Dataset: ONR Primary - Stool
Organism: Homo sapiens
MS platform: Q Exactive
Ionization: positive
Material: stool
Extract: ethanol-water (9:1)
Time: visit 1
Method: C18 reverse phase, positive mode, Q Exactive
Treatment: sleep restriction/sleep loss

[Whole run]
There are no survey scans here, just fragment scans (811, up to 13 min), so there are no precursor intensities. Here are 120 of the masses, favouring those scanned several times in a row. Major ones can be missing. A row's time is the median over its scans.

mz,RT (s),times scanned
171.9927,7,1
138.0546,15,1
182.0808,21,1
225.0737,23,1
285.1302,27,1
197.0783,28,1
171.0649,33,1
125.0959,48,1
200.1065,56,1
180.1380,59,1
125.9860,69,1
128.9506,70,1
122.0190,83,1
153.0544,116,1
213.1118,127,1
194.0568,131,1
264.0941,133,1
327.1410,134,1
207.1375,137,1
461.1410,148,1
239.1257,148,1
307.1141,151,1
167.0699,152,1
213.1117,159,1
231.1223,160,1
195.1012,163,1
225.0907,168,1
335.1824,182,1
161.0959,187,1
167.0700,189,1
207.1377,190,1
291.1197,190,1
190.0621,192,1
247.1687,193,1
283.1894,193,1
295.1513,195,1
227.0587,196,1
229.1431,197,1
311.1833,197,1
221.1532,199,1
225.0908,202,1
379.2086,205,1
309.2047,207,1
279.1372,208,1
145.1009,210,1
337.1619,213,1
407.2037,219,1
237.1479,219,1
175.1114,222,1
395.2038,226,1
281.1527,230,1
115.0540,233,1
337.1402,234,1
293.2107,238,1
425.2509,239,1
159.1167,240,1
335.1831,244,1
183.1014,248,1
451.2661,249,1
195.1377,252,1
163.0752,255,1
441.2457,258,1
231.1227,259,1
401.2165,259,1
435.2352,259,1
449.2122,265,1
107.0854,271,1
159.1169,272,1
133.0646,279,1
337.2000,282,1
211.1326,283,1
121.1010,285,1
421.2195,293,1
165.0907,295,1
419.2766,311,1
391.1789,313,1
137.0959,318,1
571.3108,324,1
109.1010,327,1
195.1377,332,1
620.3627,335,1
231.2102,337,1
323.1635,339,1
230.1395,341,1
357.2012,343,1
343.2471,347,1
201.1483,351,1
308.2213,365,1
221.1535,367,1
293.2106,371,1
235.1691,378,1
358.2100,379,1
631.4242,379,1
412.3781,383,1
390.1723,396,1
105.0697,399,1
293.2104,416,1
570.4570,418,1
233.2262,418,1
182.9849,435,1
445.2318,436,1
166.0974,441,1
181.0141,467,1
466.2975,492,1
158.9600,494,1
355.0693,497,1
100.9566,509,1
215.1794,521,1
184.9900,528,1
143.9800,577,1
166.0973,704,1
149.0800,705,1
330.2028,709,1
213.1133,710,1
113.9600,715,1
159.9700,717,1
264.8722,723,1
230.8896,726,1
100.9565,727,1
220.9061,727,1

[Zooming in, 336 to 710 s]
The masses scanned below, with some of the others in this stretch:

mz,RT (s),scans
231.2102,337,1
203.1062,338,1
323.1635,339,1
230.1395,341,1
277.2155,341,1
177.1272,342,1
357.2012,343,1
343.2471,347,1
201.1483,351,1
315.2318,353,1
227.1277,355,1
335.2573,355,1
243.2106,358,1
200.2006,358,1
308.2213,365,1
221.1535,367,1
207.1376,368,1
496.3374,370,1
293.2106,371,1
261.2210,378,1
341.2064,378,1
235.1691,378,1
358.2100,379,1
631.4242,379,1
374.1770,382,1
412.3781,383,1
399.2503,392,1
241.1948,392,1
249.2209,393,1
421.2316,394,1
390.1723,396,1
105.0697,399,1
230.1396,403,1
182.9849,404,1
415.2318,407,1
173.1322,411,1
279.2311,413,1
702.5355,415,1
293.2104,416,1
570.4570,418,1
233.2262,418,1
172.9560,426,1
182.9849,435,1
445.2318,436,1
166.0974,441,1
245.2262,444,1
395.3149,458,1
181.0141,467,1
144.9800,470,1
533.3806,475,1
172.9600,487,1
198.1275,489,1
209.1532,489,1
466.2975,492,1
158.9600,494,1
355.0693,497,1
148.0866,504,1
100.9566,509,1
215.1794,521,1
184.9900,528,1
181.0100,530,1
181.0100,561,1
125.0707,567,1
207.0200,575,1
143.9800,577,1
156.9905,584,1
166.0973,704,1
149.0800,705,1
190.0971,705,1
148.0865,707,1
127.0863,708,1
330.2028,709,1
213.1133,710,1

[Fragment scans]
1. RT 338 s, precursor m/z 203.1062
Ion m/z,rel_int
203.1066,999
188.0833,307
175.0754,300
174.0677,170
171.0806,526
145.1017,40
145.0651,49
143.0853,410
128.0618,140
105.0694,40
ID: Composition C13H15O2+; not identified further.
Fragment ions: 203.1066: precursor; 188.0833: C12H12O2+•; 175.0754: C11H11O2+ (loss of C2H4); 174.0677: C11H10O2+•; 171.0806: C12H11O+ (loss of CH4O); 145.1017: C11H13+ (loss of C2H2O2); 145.0651: C10H9O+ (loss of C3H6O); 143.0853: C11H11+ (loss of C2H4O2); 128.0618: C10H8+•; 105.0694: C8H9+ (loss of C5H6O2)

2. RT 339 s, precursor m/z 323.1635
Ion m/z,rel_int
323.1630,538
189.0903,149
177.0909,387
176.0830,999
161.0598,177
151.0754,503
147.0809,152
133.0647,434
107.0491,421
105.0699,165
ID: Level 4: C21H23O3+.
Fragment ions: 323.1630: precursor; 189.0903: C12H13O2+; 177.0909: C11H13O2+; 176.0830: C11H12O2+•; 161.0598: C10H9O2+; 151.0754: C9H11O2+; 147.0809: C10H11O+; 133.0647: C9H9O+; 107.0491: C7H7O+; 105.0699: C8H9+

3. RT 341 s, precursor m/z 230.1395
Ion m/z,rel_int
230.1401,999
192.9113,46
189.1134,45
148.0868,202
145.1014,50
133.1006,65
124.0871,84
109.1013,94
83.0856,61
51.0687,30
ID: Ion formula probably C12H16N5+.
Fragment ions: 230.1401: precursor; 189.1134: C10H13N4+ (loss of C2H3N); 148.0868: C8H10N3+ (loss of C4H6N2); 124.0871: C6H10N3+; 109.1013: C8H13+; 83.0856: C6H11+

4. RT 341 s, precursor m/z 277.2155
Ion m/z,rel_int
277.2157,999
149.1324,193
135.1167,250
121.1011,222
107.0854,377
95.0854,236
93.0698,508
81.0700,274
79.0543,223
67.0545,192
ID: Composition C18H29O2+; not identified further.
Fragment ions: 277.2157: precursor; 149.1324: C11H17+; 135.1167: C10H15+; 121.1011: C9H13+; 107.0854: C8H11+; 95.0854: C7H11+; 93.0698: C7H9+; 81.0700: C6H9+; 79.0543: C6H7+; 67.0545: C5H7+

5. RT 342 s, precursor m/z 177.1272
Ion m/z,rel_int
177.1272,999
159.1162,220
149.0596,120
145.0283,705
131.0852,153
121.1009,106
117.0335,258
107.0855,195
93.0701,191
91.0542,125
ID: Composition C12H17O+; not identified further.
Fragment ions: 177.1272: precursor; 159.1162: C12H15+ (loss of H2O); 131.0852: C10H11+ (loss of C2H6O); 121.1009: C9H13+ (loss of C3H4O); 107.0855: C8H11+ (loss of C4H6O); 93.0701: C7H9+ (loss of C5H8O); 91.0542: C7H7+ (loss of C5H10O)

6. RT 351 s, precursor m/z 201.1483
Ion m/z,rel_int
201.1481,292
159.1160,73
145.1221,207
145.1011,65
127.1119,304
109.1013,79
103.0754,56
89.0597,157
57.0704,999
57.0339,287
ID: Composition C11H21O3+; not identified further.
Fragment ions: 201.1481: precursor; 145.1221: C8H17O2+ (loss of C3H4O); 127.1119: C8H15O+ (loss of C3H6O2); 109.1013: C8H13+ (loss of C3H8O3); 103.0754: C5H11O2+ (loss of C6H10O); 57.0704: C4H9+; 57.0339: C3H5O+

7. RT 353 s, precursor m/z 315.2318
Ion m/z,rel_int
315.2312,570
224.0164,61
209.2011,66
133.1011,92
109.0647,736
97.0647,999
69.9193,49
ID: [M+H]+ of C21H30O2; best candidate, uncertain: progesterone, CC(=O)C1CCC2C3CCC4=CC(=O)CCC4(C)C3CCC12C.
Candidates for C21H30O2 [M+H]+, with the chance of each: progesterone, CC(=O)C1CCC2C3CCC4=CC(=O)CCC4(C)C3CCC12C (53%); CC(=O)C1CCC2C1CCC1(C)C2CCC2=CC(=O)CCC21C (16%); CC(=O)C1CCC2C3CCC4=CC(=O)CCC4C3(C)CCC12C (6%); CC(=O)C1CCC2C3CCC4=CCC(=O)CC4(C)C3CCC12C (4%); not listed (21%)
Fragment ions: 315.2312: precursor; 133.1011: C10H13+; 109.0647: C7H9O+; 97.0647: C6H9O+

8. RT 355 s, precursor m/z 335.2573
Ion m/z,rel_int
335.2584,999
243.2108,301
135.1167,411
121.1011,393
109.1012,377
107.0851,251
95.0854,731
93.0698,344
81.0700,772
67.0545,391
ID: Composition C21H35O3+; not identified further.
Fragment ions: 335.2584: precursor; 243.2108: C18H27+ (loss of C3H8O3); 135.1167: C10H15+; 121.1011: C9H13+; 109.1012: C8H13+; 107.0851: C8H11+; 95.0854: C7H11+; 93.0698: C7H9+; 81.0700: C6H9+; 67.0545: C5H7+

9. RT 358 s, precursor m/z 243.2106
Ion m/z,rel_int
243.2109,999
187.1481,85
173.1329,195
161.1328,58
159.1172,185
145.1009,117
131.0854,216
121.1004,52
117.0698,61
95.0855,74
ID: Composition C18H27+; not identified further.
Fragment ions: 243.2109: precursor; 187.1481: C14H19+ (loss of C4H8); 173.1329: C13H17+ (loss of C5H10); 161.1328: C12H17+ (loss of C6H10); 159.1172: C12H15+ (loss of C6H12); 145.1009: C11H13+ (loss of C7H14); 131.0854: C10H11+; 121.1004: C9H13+; 117.0698: C9H9+; 95.0855: C7H11+

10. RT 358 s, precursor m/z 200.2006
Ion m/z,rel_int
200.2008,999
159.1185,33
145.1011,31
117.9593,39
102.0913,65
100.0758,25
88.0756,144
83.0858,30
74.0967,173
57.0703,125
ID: Likely formula C12H25NO ([M+H]+, ion C12H26NO+).
Candidates for C12H25NO [M+H]+, with the chance of each: Dodecanamide, CCCCCCCCCCCC(N)=O (38%); N,N-Dimethyldecanamide, CCCCCCCCCC(=O)N(C)C (6%); not listed (56%)
Fragment ions: 200.2008: precursor; 102.0913: C5H12NO+ (loss of C7H14); 100.0758: C5H10NO+; 88.0756: C4H10NO+; 83.0858: C6H11+; 74.0967: C4H12N+; 57.0703: C4H9+

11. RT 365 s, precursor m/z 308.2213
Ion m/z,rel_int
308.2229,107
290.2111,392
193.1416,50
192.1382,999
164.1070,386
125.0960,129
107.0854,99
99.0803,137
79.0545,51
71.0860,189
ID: Likely formula C18H29NO3 ([M+H]+, ion C18H30NO3+).
Fragment ions: 308.2229: precursor; 290.2111: C18H28NO2+ (loss of H2O); 192.1382: C12H18NO+; 164.1070: C10H14NO+; 125.0960: C8H13O+; 107.0854: C8H11+; 99.0803: C6H11O+; 79.0545: C6H7+; 71.0860: C5H11+

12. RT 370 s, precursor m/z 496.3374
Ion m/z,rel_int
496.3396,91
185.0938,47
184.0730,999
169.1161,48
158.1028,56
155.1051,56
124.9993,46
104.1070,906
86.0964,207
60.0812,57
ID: Fragments are those of a lysophosphatidylcholine. Mass fits LPC 16:0, C24H50NO7P, as [M+H]+.
Fragment ions: 496.3396: precursor; 185.0938: C6H18O4P+; 184.0730: C5H15NO4P+; 124.9993: C2H6O4P+; 104.1070: C5H14NO+; 86.0964: C5H12N+; 60.0812: C3H10N+

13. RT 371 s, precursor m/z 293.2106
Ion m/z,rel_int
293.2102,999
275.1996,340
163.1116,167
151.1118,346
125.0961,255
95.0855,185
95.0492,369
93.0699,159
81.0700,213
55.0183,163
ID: Composition C18H29O3+; not identified further.
Fragment ions: 293.2102: precursor; 275.1996: C18H27O2+ (loss of H2O); 163.1116: C11H15O+; 151.1118: C10H15O+; 125.0961: C8H13O+; 95.0855: C7H11+; 95.0492: C6H7O+; 93.0699: C7H9+; 81.0700: C6H9+; 55.0183: C3H3O+

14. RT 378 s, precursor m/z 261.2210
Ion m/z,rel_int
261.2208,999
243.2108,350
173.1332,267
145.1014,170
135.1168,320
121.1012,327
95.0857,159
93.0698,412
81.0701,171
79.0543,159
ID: Composition C18H29O+; not identified further.
Fragment ions: 261.2208: precursor; 243.2108: C18H27+ (loss of H2O); 173.1332: C13H17+ (loss of C5H12O); 145.1014: C11H13+; 135.1168: C10H15+; 121.1012: C9H13+; 95.0857: C7H11+; 93.0698: C7H9+; 81.0701: C6H9+; 79.0543: C6H7+

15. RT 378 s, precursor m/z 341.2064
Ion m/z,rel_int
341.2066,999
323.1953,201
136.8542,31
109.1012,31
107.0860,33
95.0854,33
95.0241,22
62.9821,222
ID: Ion formula probably C17H29N2O5+. This spectrum alone may not be enough to confirm it.
Fragment ions: 341.2066: precursor; 323.1953: C17H27N2O4+ (loss of H2O); 109.1012: C8H13+; 107.0860: C8H11+; 95.0854: C7H11+; 95.0241: C4H3N2O+

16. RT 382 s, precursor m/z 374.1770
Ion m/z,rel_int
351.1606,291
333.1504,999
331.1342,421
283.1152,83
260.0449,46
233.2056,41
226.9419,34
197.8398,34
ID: Likely metal adduct ion.

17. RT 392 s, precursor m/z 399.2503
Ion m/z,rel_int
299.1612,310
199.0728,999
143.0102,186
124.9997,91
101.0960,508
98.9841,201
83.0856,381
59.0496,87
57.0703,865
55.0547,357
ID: [M+H]+ of C18H39O7P: Tri(butoxyethyl)phosphate, CCCCOCCOP(=O)(OCCOCCCC)OCCOCCCC.
Candidates for C18H39O7P [M+H]+, with the chance of each: Tri(butoxyethyl)phosphate, CCCCOCCOP(=O)(OCCOCCCC)OCCOCCCC (97%); not listed (3%)
Fragment ions: 299.1612: C12H28O6P+ (*OP(=O)(OCCOCCCC)OCCOCCCC); 199.0728: C6H16O5P+; 143.0102: C2H8O5P+; 124.9997: C2H6O4P+; 101.0960: C6H13O+ (*CCOCCCC); 98.9841: H4O4P+; 83.0856: C6H11+; 59.0496: C3H7O+; 57.0703: C4H9+ (*CCCC); 55.0547: C4H7+

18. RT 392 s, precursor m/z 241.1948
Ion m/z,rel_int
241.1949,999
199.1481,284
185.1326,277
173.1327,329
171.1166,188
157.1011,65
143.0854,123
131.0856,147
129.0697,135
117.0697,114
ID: Composition C18H25+; not identified further.
Fragment ions: 241.1949: precursor; 199.1481: C15H19+ (loss of C3H6); 185.1326: C14H17+ (loss of C4H8); 173.1327: C13H17+ (loss of C5H8); 171.1166: C13H15+ (loss of C5H10); 157.1011: C12H13+ (loss of C6H12); 143.0854: C11H11+ (loss of C7H14); 131.0856: C10H11+; 129.0697: C10H9+; 117.0697: C9H9+

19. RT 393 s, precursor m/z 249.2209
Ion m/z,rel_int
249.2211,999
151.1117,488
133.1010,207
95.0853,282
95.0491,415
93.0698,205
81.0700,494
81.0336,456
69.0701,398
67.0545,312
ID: Composition C17H29O+; not identified further.
Fragment ions: 249.2211: precursor; 151.1117: C10H15O+ (loss of C7H14); 133.1010: C10H13+; 95.0853: C7H11+; 95.0491: C6H7O+; 93.0698: C7H9+; 81.0700: C6H9+; 81.0336: C5H5O+; 69.0701: C5H9+; 67.0545: C5H7+

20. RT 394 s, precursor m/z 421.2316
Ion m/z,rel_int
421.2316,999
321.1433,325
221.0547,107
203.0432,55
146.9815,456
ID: Comes out with scan 17, and together they fit one molecule, C18H39O7P, as [M+H]+ there and [M+Na]+ here. The ion is then C18H39NaO7P+.
Candidates for C18H39O7P [M+Na]+, with the chance of each: Tri(butoxyethyl)phosphate, CCCCOCCOP(=O)(OCCOCCCC)OCCOCCCC (17%); not listed (83%)
Fragment ions: 421.2316: precursor; 321.1433: C12H27NaO6P+; 221.0547: C6H15NaO5P+; 146.9815: C2H5NaO4P+

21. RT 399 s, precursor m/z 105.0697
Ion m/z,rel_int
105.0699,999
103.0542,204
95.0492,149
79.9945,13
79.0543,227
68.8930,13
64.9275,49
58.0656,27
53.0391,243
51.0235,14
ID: Composition C8H9+; not identified further.
Fragment ions: 105.0699: precursor; 79.0543: C6H7+ (loss of C2H2); 53.0391: C4H5+ (loss of C4H4); 51.0235: C4H3+ (loss of C4H6)

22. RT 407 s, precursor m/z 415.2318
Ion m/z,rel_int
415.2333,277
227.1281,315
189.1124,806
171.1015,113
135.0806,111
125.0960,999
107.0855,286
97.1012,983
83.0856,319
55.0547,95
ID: Composition C21H35O8+; not identified further.
Fragment ions: 415.2333: precursor; 227.1281: C12H19O4+; 189.1124: C9H17O4+; 171.1015: C9H15O3+; 135.0806: C9H11O+; 125.0960: C8H13O+; 107.0855: C8H11+; 97.1012: C7H13+; 83.0856: C6H11+; 55.0547: C4H7+

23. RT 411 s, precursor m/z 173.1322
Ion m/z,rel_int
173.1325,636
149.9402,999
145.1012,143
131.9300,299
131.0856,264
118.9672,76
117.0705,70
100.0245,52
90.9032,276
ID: Ion formula probably C13H17+. This spectrum alone may not be enough to confirm it. Much of the strong signal is not assigned to this ion.

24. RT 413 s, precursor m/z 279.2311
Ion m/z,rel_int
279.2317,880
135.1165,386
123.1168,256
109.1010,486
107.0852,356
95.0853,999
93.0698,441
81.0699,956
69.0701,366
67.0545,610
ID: Composition C18H31O2+; not identified further.
Fragment ions: 279.2317: precursor; 135.1165: C10H15+; 123.1168: C9H15+; 109.1010: C8H13+; 107.0852: C8H11+; 95.0853: C7H11+; 93.0698: C7H9+; 81.0699: C6H9+; 69.0701: C5H9+; 67.0545: C5H7+

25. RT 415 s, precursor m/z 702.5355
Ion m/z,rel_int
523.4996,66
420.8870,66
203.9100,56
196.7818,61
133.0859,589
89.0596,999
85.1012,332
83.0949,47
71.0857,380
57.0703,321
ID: Likely formula C35H72O12 ([M+NH4]+, ion C35H76NO12+).
Fragment ions: 133.0859: C6H13O3+; 89.0596: C4H9O2+; 85.1012: C6H13+; 71.0857: C5H11+; 57.0703: C4H9+

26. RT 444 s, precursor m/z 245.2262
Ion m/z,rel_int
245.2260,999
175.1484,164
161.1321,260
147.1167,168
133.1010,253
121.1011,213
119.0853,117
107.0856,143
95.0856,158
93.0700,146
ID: Composition C18H29+; not identified further.
Fragment ions: 245.2260: precursor; 175.1484: C13H19+ (loss of C5H10); 161.1321: C12H17+ (loss of C6H12); 147.1167: C11H15+ (loss of C7H14); 133.1010: C10H13+; 121.1011: C9H13+; 119.0853: C9H11+; 107.0856: C8H11+; 95.0856: C7H11+; 93.0700: C7H9+

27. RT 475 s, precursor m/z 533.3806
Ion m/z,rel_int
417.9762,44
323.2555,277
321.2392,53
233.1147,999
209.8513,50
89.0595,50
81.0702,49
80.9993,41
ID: Ion formula probably C30H54NaO6+.
Fragment ions: 323.2555: C18H36NaO3+; 321.2392: C18H34NaO3+; 233.1147: C12H18NaO3+; 81.0702: C6H9+

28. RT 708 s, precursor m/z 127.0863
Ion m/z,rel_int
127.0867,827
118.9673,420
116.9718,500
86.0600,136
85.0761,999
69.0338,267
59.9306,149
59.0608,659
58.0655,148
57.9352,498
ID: Likely formula C6H10N2O ([M+H]+, ion C6H11N2O+).
Candidates for C6H10N2O [M+H]+, with the chance of each: 2,4-dimethyl-4,5-dihydro-1H-pyrimidin-6-one, CC1=NC(C)CC(=O)N1 (45%); 2-methyl-1,4,5,6-tetrahydro-1,3-diazepin-7-one, CC1=NCCCC(=O)N1 (6%); not listed (49%)
Fragment ions: 127.0867: precursor; 86.0600: C4H8NO+ (loss of C2H3N); 85.0761: C4H9N2+ (loss of C2H2O); 69.0338: C4H5O+ (loss of C2H6N2); 59.0608: C2H7N2+ (loss of C4H4O); 58.0655: C3H8N+ (loss of C3H3NO)

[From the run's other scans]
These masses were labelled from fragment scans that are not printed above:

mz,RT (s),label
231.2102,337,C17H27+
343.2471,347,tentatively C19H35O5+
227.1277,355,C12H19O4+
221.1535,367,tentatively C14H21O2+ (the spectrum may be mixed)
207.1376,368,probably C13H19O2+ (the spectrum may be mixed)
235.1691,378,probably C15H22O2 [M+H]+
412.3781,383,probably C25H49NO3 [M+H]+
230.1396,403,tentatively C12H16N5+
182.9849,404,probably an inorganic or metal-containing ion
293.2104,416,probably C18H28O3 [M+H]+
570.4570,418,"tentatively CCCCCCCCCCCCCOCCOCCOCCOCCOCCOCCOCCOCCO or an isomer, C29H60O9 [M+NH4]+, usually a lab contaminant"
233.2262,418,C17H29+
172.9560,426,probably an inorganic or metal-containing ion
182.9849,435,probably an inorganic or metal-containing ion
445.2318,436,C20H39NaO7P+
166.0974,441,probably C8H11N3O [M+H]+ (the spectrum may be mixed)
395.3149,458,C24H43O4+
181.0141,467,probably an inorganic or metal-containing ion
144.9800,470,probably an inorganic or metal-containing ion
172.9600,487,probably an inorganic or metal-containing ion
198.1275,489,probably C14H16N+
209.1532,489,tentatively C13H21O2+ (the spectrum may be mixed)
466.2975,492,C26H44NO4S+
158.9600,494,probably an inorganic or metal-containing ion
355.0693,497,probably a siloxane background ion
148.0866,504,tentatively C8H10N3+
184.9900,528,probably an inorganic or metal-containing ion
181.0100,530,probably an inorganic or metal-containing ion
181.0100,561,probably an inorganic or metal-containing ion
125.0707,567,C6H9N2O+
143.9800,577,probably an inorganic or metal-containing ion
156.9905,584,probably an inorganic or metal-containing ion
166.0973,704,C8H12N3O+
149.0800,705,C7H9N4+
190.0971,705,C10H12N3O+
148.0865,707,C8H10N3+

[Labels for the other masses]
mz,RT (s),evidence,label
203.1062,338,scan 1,C13H15O2+
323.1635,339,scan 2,C21H23O3+
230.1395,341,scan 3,tentatively C12H16N5+
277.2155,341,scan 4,C18H29O2+
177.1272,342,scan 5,C12H17O+
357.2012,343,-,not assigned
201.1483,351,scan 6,C11H21O3+
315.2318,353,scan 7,"tentatively progesterone, C21H30O2 [M+H]+"
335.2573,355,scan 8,C21H35O3+
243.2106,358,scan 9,C18H27+
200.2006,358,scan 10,probably C12H25NO [M+H]+
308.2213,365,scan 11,probably C18H29NO3 [M+H]+
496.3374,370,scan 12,"LPC 16:0, C24H50NO7P [M+H]+"
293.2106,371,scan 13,C18H29O3+
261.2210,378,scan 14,C18H29O+
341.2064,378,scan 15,tentatively C17H29N2O5+
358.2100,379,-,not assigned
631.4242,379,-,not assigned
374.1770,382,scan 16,probably a metal adduct ion
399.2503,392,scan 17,"Tri(butoxyethyl)phosphate, C18H39O7P [M+H]+, usually a lab contaminant"
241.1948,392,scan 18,C18H25+
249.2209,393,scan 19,C17H29O+
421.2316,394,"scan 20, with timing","probably [M+Na]+ of the molecule that gives 399.2503 (Tri(butoxyethyl)phosphate), usually a lab contaminant"
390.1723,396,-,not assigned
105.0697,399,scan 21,C8H9+
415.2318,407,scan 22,C21H35O8+
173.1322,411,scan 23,tentatively C13H17+ (the spectrum may be mixed)
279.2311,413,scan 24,C18H31O2+
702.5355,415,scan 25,probably C35H72O12 [M+NH4]+
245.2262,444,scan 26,C18H29+
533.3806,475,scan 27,tentatively C30H54NaO6+
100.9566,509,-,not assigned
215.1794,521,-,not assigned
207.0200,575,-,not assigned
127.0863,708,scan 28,probably C6H10N2O [M+H]+
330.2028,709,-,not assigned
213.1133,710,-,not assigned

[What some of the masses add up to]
- At 392 s, 2 masses probably come from one molecule, Tri(butoxyethyl)phosphate (C18H39O7P), usually a lab contaminant: 399.2503 [M+H]+ and 421.2316 [M+Na]+.